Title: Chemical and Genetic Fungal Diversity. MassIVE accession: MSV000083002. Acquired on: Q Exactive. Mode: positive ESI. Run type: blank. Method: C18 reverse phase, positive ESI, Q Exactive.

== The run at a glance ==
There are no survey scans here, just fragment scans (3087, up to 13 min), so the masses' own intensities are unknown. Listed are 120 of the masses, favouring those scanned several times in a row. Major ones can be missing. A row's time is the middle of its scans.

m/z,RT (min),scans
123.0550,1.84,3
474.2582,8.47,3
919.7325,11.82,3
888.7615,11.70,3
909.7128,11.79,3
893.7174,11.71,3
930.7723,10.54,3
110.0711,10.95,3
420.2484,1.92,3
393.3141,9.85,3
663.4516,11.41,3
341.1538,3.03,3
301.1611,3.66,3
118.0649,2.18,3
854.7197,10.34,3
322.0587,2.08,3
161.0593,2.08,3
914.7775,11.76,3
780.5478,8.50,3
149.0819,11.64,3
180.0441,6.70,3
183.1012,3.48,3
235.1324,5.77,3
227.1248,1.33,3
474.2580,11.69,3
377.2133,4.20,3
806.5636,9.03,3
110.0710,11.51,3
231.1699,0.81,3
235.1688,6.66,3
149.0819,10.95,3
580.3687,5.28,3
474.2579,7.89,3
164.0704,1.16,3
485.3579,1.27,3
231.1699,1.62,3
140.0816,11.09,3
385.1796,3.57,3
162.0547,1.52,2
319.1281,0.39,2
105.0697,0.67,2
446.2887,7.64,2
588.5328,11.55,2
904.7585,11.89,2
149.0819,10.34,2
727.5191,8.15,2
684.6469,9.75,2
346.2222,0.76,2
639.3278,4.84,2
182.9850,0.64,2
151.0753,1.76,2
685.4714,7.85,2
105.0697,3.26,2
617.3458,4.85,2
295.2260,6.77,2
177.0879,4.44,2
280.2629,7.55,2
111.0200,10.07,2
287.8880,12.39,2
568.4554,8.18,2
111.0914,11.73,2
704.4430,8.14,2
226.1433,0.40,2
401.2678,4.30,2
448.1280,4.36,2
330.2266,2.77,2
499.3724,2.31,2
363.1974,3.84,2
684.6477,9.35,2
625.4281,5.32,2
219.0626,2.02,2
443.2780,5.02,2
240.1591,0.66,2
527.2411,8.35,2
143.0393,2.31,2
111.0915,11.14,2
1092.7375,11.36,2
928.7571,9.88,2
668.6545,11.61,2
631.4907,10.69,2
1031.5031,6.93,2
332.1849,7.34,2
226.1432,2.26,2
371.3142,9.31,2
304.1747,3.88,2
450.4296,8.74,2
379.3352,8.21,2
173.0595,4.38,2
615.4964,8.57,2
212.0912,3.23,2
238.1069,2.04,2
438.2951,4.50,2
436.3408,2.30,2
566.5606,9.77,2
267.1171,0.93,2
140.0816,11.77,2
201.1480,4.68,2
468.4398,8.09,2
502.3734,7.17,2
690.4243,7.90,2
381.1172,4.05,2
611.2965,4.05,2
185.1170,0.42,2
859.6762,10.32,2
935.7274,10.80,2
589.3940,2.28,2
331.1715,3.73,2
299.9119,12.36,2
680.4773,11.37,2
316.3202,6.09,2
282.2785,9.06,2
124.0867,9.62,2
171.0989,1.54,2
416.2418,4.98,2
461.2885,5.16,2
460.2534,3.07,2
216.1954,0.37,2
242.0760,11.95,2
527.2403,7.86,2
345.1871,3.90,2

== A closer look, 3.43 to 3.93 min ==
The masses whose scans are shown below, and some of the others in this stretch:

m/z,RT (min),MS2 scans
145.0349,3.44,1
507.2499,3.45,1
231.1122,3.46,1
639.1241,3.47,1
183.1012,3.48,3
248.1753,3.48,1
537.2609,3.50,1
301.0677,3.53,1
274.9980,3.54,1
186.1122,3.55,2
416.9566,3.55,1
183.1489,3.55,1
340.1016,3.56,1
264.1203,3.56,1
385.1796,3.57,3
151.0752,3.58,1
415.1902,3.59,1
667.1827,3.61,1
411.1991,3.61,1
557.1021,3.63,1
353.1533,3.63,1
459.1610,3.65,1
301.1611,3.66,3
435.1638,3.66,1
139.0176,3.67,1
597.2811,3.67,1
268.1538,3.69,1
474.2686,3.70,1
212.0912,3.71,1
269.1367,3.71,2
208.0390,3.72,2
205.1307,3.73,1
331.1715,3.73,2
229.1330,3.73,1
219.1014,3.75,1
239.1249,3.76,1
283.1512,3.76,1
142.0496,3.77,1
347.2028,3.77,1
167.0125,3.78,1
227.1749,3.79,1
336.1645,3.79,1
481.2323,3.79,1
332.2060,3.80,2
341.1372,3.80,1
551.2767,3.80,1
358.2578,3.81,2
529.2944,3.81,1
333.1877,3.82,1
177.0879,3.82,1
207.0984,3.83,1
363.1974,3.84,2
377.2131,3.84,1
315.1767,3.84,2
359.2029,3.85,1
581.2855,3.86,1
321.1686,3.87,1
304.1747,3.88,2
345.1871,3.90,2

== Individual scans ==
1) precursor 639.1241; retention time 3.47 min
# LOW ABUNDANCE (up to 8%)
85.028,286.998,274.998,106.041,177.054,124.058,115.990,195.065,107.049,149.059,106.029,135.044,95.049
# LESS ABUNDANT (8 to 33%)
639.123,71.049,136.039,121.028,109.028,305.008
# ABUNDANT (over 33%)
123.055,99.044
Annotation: Low-mass fragments fit 123.055 C6H7N2O+, 109.028 C6H5O2+, 99.044 C5H7O2+, 85.028 C4H5O2+, 71.049 C4H7O+. Formula candidates: C33H23N2O12+, score 0.10. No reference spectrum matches.

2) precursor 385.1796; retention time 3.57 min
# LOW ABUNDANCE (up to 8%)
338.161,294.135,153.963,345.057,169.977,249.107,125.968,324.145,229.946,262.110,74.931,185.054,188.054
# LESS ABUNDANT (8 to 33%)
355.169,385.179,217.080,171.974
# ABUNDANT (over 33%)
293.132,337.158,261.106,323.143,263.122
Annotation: [M+Na]+ of C13H26N6O6; best candidate, uncertain: COCN(CO)c1nc(N(CO)COC)nc(N(COC)COC)n1. Confidence 0.52.
Peak formulas, by exact mass: 385.179: C13H26N6NaO6+ precursor; 355.169: C12H24N6NaO5+ loss of CH2O; 337.158: C12H22N6NaO4+ loss of CH4O2; 323.143: C11H20N6NaO4+ loss of C2H6O2; 293.132: C10H18N6NaO3+ loss of C3H8O3; 263.122: C9H16N6NaO2+ loss of C4H10O4; 261.106: C8H15N5O5+•; 217.080: C6H11N5O4+•
Candidates for C13H26N6O6 [M+Na]+, with the chance of each: 0.52 COCN(CO)c1nc(N(CO)COC)nc(N(COC)COC)n1; 0.10 COCN(COC)c1nc(N(CO)CO)nc(N(COC)COC)n1; 0.38 none of these

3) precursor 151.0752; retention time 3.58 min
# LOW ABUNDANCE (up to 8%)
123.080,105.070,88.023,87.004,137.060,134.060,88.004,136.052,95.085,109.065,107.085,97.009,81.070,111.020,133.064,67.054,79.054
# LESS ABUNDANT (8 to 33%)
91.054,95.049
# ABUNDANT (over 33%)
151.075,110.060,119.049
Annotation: Ion formula C9H11O2+; adduct and structure open. Confidence 0.91.
Peak formulas, by exact mass: 151.075: C9H11O2+ precursor; 137.060: C8H9O2+ loss of CH2; 133.064: C9H9O+ loss of H2O; 123.080: C8H11O+ loss of CO; 119.049: C8H7O+ loss of CH4O; 109.065: C7H9O+ loss of C2H2O; 107.085: C8H11+ loss of CO2; 105.070: C8H9+ loss of CH2O2; 95.085: C7H11+ loss of C2O2; 95.049: C6H7O+ loss of C3H4O; 91.054: C7H7+ loss of C2H4O2; 81.070: C6H9+ loss of C3H2O2; 79.054: C6H7+ loss of C3H4O2; 67.054: C5H7+ loss of C4H4O2
Candidates, with the chance of each: 0.08 2-Methoxy-4-vinylphenol, C=Cc1ccc(O)c(OC)c1 as [M+H]+; 0.05 4-(1-hydroxyethyl)-2-methoxyphenol, COc1cc(C(C)O)ccc1O as [M+H-H2O]+; 0.87 none of these

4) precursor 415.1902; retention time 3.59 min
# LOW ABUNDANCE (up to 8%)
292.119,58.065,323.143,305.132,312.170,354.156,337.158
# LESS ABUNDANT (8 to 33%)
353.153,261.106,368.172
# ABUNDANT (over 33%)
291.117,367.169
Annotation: Tentatively COCOCN(CO)c1nc(N(CO)COC)nc(N(COC)COC)n1 or a related isomer (C14H28N6O7, [M+Na]+). Another ion of the same compound would help confirm this. Confidence 0.50.
Peak formulas, by exact mass: 367.169: C13H24N6NaO5+ loss of CH4O2; 353.153: C12H22N6NaO5+ loss of C2H6O2; 291.117: C9H17N5O6+•; 261.106: C8H15N5O5+•; 58.065: C3H8N+

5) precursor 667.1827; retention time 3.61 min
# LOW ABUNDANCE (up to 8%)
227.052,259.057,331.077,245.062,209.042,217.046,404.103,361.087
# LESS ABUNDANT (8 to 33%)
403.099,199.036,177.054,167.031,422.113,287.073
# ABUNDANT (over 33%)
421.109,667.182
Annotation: Tentatively COc1cc(C=CC(=O)OC2C(O)C(CO)OC2(COC(C)=O)OC2OC(COC(C)=O)C(O)C(O)C2OC(C)=O)ccc1O or a related isomer (C28H36O17, [M+Na]+). Confidence 0.52. Class: Carboxylic acids and derivatives.
Peak formulas, by exact mass: 667.182: C28H36NaO17+ precursor; 421.109: C18H22NaO10+; 403.099: C18H20NaO9+; 331.077: C15H16NaO7+; 287.073: C10H16NaO8+; 259.057: C12H12NaO5+; 245.062: C8H14NaO7+; 227.052: C8H12NaO6+; 199.036: C10H8NaO3+; 177.054: C10H9O3+; 167.031: C6H8NaO4+

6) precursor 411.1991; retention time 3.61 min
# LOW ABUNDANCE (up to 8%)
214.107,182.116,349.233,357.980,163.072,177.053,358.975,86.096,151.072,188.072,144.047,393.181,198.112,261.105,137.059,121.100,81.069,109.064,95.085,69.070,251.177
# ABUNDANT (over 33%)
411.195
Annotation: Low-mass fragments fit 95.085 C7H11+, 81.069 C6H9+, 69.070 C5H9+. No formula scored well. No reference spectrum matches.

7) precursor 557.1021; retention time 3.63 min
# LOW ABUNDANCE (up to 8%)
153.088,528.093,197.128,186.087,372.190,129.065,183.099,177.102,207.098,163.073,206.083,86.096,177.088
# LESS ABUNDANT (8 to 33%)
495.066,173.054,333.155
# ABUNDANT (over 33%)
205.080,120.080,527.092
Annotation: Losses from the precursor: CH2O to 527.092. Low-mass fragments fit 120.080 C8H10N+. No formula scored well. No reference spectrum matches.

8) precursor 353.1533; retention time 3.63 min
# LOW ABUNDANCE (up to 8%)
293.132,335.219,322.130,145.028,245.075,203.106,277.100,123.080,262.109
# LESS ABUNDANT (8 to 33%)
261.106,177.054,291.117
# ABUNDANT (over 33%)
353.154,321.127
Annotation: Ion formula probably C12H22N6NaO5+. Another ion of the same compound would help confirm this. Confidence 0.73.
Peak formulas, by exact mass: 353.154: C12H22N6NaO5+ precursor; 321.127: C11H18N6NaO4+ loss of CH4O; 293.132: C10H18N6NaO3+ loss of C2H4O2; 291.117: C10H16N6NaO3+ loss of C2H6O2; 261.106: C9H14N6NaO2+ loss of C3H8O3

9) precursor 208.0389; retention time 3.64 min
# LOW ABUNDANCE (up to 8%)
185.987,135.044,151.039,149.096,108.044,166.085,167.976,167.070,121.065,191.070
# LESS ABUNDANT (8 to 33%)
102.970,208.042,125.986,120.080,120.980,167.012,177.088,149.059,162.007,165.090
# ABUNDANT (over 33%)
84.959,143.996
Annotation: No formula scored well. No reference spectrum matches.

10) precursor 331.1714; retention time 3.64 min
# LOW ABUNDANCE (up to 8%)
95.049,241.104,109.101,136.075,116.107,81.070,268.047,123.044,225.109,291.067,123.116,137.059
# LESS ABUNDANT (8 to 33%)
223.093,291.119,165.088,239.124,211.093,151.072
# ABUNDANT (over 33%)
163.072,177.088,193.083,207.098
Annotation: Ion formula probably C12H23N6O5+. This scan alone may not settle the call. Confidence 0.76.
Peak formulas, by exact mass: 241.104: C8H13N6O3+ loss of C4H10O2; 239.124: C9H15N6O2+ loss of C3H8O3; 225.109: C8H13N6O2+ loss of C4H10O3; 211.093: C7H11N6O2+ loss of C5H12O3; 177.088: C7H9N6+; 165.088: C6H9N6+ loss of C6H14O5; 163.072: C6H7N6+; 136.075: C8H10NO+ loss of C4H13N5O4; 123.044: C7H7O2+; 116.107: C6H14NO+; 109.101: C8H13+; 95.049: C6H7O+; 81.070: C6H9+
Candidates, with the chance of each: 0.06 COCN(COC)c1nc(NC=O)nc(N(COC)COC)n1 as [M+H]+; 0.04 COCN(CO)c1nc(N(CO)COC)nc(N(CO)COC)n1 as [M+H-H2O]+; 0.03 COCN(CO)c1nc(N(CO)CO)nc(N(COC)COC)n1 as [M+H-H2O]+; 0.87 none of these

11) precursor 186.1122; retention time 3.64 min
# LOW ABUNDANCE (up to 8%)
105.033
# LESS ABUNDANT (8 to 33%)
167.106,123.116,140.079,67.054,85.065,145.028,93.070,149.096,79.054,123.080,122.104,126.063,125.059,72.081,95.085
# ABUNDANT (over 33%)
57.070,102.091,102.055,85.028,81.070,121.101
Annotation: C9H16NO3+; most likely C9H15NO3 as [M+H]+. No structure assigned. Confidence 0.82.
Peak formulas, by exact mass: 125.059: C7H9O2+ loss of C2H7NO; 123.080: C8H11O+ loss of CH5NO2; 105.033: C7H5O+; 102.091: C5H12NO+ loss of C4H4O2; 102.055: C4H8NO2+ loss of C5H8O; 95.085: C7H11+ loss of C2H5NO3; 93.070: C7H9+ loss of C2H7NO3; 85.065: C5H9O+ loss of C4H7NO2; 85.028: C4H5O2+ loss of C5H11NO; 81.070: C6H9+ loss of C3H7NO3; 79.054: C6H7+ loss of C3H9NO3; 72.081: C4H10N+ loss of C5H6O3; 67.054: C5H7+ loss of C4H9NO3; 57.070: C4H9+ loss of C5H7NO3
Candidates for C9H15NO3 [M+H]+, with the chance of each: 0.07 CC(=O)CC(=O)NC(=O)CC(C)C (in silico); 0.06 2-methyl-N-(3-oxobutanoyl)butanamide, CCC(C)C(=O)NC(=O)CC(C)=O; 0.04 N-(3-oxobutanoyl)pentanamide, CCCCC(=O)NC(=O)CC(C)=O; 0.83 none of these

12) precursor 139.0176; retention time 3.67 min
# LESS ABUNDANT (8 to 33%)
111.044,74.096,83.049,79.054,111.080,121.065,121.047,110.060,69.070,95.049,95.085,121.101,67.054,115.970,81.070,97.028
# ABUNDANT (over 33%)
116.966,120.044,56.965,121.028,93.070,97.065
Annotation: No formula scored well. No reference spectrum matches.

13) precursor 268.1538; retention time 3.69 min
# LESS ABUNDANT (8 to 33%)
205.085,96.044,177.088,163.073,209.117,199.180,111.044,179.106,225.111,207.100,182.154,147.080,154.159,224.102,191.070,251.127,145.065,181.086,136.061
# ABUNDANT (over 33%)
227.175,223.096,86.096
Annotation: Ion formula C14H22NO4+; adduct and structure open. Confidence 0.98.
Peak formulas, by exact mass: 251.127: C14H19O4+ loss of NH3; 225.111: C12H17O4+ loss of C2H5N; 223.096: C12H15O4+ loss of C2H7N; 209.117: C12H17O3+ loss of C2H5NO; 207.100: C12H15O3+ loss of C2H7NO; 205.085: C12H13O3+; 191.070: C11H11O3+; 182.154: C11H20NO+ loss of C3H2O3; 181.086: C10H13O3+ loss of C4H9NO; 179.106: C11H15O2+ loss of C3H7NO2; 154.159: C10H20N+ loss of C4H2O4; 147.080: C10H11O+ loss of C4H11NO3; 145.065: C10H9O+; 111.044: C6H7O2+ loss of C8H15NO2

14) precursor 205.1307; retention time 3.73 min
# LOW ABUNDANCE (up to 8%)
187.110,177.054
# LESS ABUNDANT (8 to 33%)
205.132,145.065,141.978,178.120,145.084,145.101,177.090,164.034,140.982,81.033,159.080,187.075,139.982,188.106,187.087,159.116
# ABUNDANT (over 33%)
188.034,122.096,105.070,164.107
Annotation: Ion formula probably C10H18N2NaO+. This scan alone may not settle the call.

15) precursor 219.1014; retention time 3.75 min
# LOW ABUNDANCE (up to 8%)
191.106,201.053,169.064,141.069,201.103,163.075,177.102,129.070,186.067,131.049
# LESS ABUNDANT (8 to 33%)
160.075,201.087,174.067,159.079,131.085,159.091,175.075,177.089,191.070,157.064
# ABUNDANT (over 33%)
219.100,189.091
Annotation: C13H15O3+; most likely C13H14O3 as [M+H]+. No structure assigned. Confidence 0.78.
Peak formulas, by exact mass: 219.100: C13H15O3+ precursor; 191.106: C12H15O2+ loss of CO; 191.070: C11H11O3+ loss of C2H4; 189.091: C12H13O2+ loss of CH2O; 175.075: C11H11O2+ loss of C2H4O; 174.067: C11H10O2+•; 169.064: C12H9O+; 163.075: C10H11O2+ loss of C3H4O; 159.079: C11H11O+ loss of C2H4O2; 157.064: C11H9O+ loss of C2H6O2; 141.069: C11H9+ loss of C2H6O3; 131.085: C10H11+ loss of C3H4O3; 131.049: C9H7O+ loss of C4H8O2; 129.070: C10H9+ loss of C3H6O3

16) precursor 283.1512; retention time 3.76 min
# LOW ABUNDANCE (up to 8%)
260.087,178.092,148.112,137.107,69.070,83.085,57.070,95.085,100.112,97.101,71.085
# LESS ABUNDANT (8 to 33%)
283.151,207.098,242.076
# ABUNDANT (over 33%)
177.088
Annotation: Ion formula probably C13H24NaO5+. Possibly formed in the source. Confidence 0.72.
Peak formulas, by exact mass: 283.151: C13H24NaO5+ precursor; 207.098: C10H16NaO3+ loss of C3H8O2; 177.088: C9H14NaO2+ loss of C4H10O3

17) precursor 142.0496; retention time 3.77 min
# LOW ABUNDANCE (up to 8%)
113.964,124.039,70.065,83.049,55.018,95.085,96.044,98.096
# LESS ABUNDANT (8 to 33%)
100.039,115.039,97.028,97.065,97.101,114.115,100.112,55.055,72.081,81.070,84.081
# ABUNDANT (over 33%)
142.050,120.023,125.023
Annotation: Ion formula probably C6H8NO3+. This scan alone may not settle the call.

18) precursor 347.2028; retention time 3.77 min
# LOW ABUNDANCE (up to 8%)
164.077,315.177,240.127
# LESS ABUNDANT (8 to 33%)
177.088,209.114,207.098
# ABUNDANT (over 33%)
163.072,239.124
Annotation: [M+H]+ of C13H26N6O5; best candidate, uncertain: COCNc1nc(N(COC)COC)nc(N(COC)COC)n1. Confidence 0.69. Class: Triazines.
Peak formulas, by exact mass: 177.088: C7H9N6+; 163.072: C6H7N6+
Candidates for C13H26N6O5 [M+H]+, with the chance of each: 0.69 COCNc1nc(N(COC)COC)nc(N(COC)COC)n1; 0.31 none of these

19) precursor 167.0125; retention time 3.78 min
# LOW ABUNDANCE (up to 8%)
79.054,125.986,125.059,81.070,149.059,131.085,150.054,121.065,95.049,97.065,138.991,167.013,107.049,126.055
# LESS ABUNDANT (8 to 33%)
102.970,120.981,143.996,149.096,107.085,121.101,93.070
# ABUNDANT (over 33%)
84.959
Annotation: Reads as inorganic or metal-containing ion. Confidence 0.80.

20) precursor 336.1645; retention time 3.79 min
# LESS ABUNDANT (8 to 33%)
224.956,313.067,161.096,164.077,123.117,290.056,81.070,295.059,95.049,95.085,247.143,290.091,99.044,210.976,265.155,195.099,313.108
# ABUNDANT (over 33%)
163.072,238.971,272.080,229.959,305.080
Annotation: Ion formula probably C14H26NO8+. This spectrum alone may not be enough to confirm it. Much of the strong signal is not assigned to this ion.

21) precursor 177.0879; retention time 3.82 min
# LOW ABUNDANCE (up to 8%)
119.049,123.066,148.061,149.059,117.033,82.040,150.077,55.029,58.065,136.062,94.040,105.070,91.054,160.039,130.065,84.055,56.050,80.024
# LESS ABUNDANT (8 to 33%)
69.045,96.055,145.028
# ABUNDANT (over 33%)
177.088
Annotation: Ion formula probably C7H9N6+. Confidence 0.81.
Peak formulas, by exact mass: 177.088: C7H9N6+ precursor; 150.077: C6H8N5+ loss of HCN; 148.061: C6H6N5+ loss of CH3N; 136.062: C5H6N5+ loss of C2H3N; 123.066: C5H7N4+ loss of C2H2N2; 96.055: C4H6N3+ loss of C3H3N3; 94.040: C4H4N3+ loss of C3H5N3; 84.055: C3H6N3+ loss of C4H3N3; 82.040: C3H4N3+ loss of C4H5N3; 80.024: C3H2N3+ loss of C4H7N3; 69.045: C3H5N2+ loss of C4H4N4; 56.050: C3H6N+ loss of C4H3N5; 55.029: C2H3N2+ loss of C5H6N4

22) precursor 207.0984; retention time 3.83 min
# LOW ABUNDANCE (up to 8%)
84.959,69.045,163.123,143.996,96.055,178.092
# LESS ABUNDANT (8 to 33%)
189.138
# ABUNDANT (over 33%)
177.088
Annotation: Ion formula probably C10H16NaO3+. This scan alone may not settle the call. Confidence 0.79.
Peak formulas, by exact mass: 177.088: C9H14NaO2+ loss of CH2O

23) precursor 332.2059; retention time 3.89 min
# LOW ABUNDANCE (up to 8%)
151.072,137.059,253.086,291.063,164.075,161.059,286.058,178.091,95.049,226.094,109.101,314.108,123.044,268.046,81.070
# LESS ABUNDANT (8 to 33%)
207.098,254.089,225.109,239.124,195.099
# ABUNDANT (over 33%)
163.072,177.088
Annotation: Ion formula probably C16H30NO6+. This scan alone may not settle the call. Much of the strong signal is not assigned to this ion.

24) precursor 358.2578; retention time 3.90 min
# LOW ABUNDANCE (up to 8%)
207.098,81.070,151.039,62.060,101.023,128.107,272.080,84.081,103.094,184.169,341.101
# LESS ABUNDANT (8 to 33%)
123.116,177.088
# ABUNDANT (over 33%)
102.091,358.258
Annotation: Ion formula probably C19H36NO5+. Confidence 0.61.
Peak formulas, by exact mass: 358.258: C19H36NO5+ precursor; 151.039: C8H7O3+; 128.107: C7H14NO+; 123.116: C9H15+; 102.091: C5H12NO+; 101.023: C4H5O3+; 81.070: C6H9+; 62.060: C2H8NO+
Candidates for C19H35NO5 [M+H]+, with the chance of each: 0.12 CCCCOC(=O)CCC(=O)OC1CC(C)(C)N(CCO)C(C)(C)C1 (in silico); 0.88 none of these

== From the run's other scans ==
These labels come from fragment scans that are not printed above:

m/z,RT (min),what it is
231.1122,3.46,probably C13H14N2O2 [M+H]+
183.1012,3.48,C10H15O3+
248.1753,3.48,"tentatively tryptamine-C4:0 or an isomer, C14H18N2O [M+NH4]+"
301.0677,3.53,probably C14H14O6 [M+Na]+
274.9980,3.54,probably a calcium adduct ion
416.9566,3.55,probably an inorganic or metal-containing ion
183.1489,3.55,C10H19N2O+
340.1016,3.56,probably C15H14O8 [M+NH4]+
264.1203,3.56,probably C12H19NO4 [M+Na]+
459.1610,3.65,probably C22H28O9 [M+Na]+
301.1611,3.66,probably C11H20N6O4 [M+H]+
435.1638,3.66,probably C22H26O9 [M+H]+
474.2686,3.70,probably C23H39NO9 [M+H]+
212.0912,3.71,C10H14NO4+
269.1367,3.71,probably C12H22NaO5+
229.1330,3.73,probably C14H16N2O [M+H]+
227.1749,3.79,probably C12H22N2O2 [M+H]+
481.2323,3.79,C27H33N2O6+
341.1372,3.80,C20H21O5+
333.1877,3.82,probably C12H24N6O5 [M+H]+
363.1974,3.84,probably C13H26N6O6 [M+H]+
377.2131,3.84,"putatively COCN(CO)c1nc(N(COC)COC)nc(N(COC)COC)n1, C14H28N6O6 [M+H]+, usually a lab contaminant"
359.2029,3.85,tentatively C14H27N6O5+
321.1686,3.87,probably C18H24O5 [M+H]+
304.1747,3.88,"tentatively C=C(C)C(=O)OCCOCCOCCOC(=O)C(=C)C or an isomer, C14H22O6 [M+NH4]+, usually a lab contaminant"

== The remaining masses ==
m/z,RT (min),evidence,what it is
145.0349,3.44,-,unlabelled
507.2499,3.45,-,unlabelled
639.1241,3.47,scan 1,unlabelled
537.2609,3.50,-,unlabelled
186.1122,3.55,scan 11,probably C9H15NO3 [M+H]+
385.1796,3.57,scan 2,"tentatively COCN(CO)c1nc(N(CO)COC)nc(N(COC)COC)n1, C13H26N6O6 [M+Na]+, usually a lab contaminant"
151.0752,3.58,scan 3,C9H11O2+
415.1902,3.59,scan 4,"tentatively COCOCN(CO)c1nc(N(CO)COC)nc(N(COC)COC)n1 or an isomer, C14H28N6O7 [M+Na]+, usually a lab contaminant"
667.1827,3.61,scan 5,"tentatively COc1cc(C=CC(=O)OC2C(O)C(CO)OC2(COC(C)=O)OC2OC(COC(C)=O)C(O)C(O)C2OC(C)=O)ccc1O or an isomer, C28H36O17 [M+Na]+"
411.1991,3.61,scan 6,unlabelled
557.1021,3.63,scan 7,unlabelled
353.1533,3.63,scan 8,tentatively C12H22N6NaO5+
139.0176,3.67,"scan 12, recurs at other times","unlabelled (perhaps background, or a peak's tail)"
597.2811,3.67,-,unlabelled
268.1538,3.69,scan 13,C14H22NO4+
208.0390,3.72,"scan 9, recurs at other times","unlabelled (perhaps background, or a peak's tail)"
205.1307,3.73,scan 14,tentatively C10H18N2NaO+
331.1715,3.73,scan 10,tentatively C12H23N6O5+
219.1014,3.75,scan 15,probably C13H14O3 [M+H]+
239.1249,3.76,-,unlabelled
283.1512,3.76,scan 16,tentatively C13H24NaO5+
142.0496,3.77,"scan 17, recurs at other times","tentatively C6H8NO3+ (perhaps background, or a peak's tail)"
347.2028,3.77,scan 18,"tentatively COCNc1nc(N(COC)COC)nc(N(COC)COC)n1, C13H26N6O5 [M+H]+, usually a lab contaminant"
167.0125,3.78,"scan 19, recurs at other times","probably an inorganic or metal-containing ion (perhaps background, or a peak's tail)"
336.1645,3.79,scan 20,tentatively C14H26NO8+ (the spectrum may be mixed)
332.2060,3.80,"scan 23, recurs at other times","tentatively C16H30NO6+ (the spectrum may be mixed) (perhaps background, or a peak's tail)"
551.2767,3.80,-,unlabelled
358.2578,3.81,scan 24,tentatively C19H36NO5+
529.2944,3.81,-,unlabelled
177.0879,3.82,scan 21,tentatively C7H9N6+
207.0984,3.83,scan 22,tentatively C10H16NaO3+
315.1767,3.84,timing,probably [M+H-H2O]+ of the molecule that gives 333.1877 (C12H24N6O5)
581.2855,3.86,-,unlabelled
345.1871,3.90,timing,probably [M+H-H2O]+ of the molecule that gives 363.1974 (C13H26N6O6)

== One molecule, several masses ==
- At 3.82 min, 2 masses probably come from one molecule, C12H24N6O5: 333.1877 [M+H]+ and 315.1767 [M+H-H2O]+.
- At 3.84 min, 2 masses probably come from one molecule, C13H26N6O6: 363.1974 [M+H]+ and 345.1871 [M+H-H2O]+.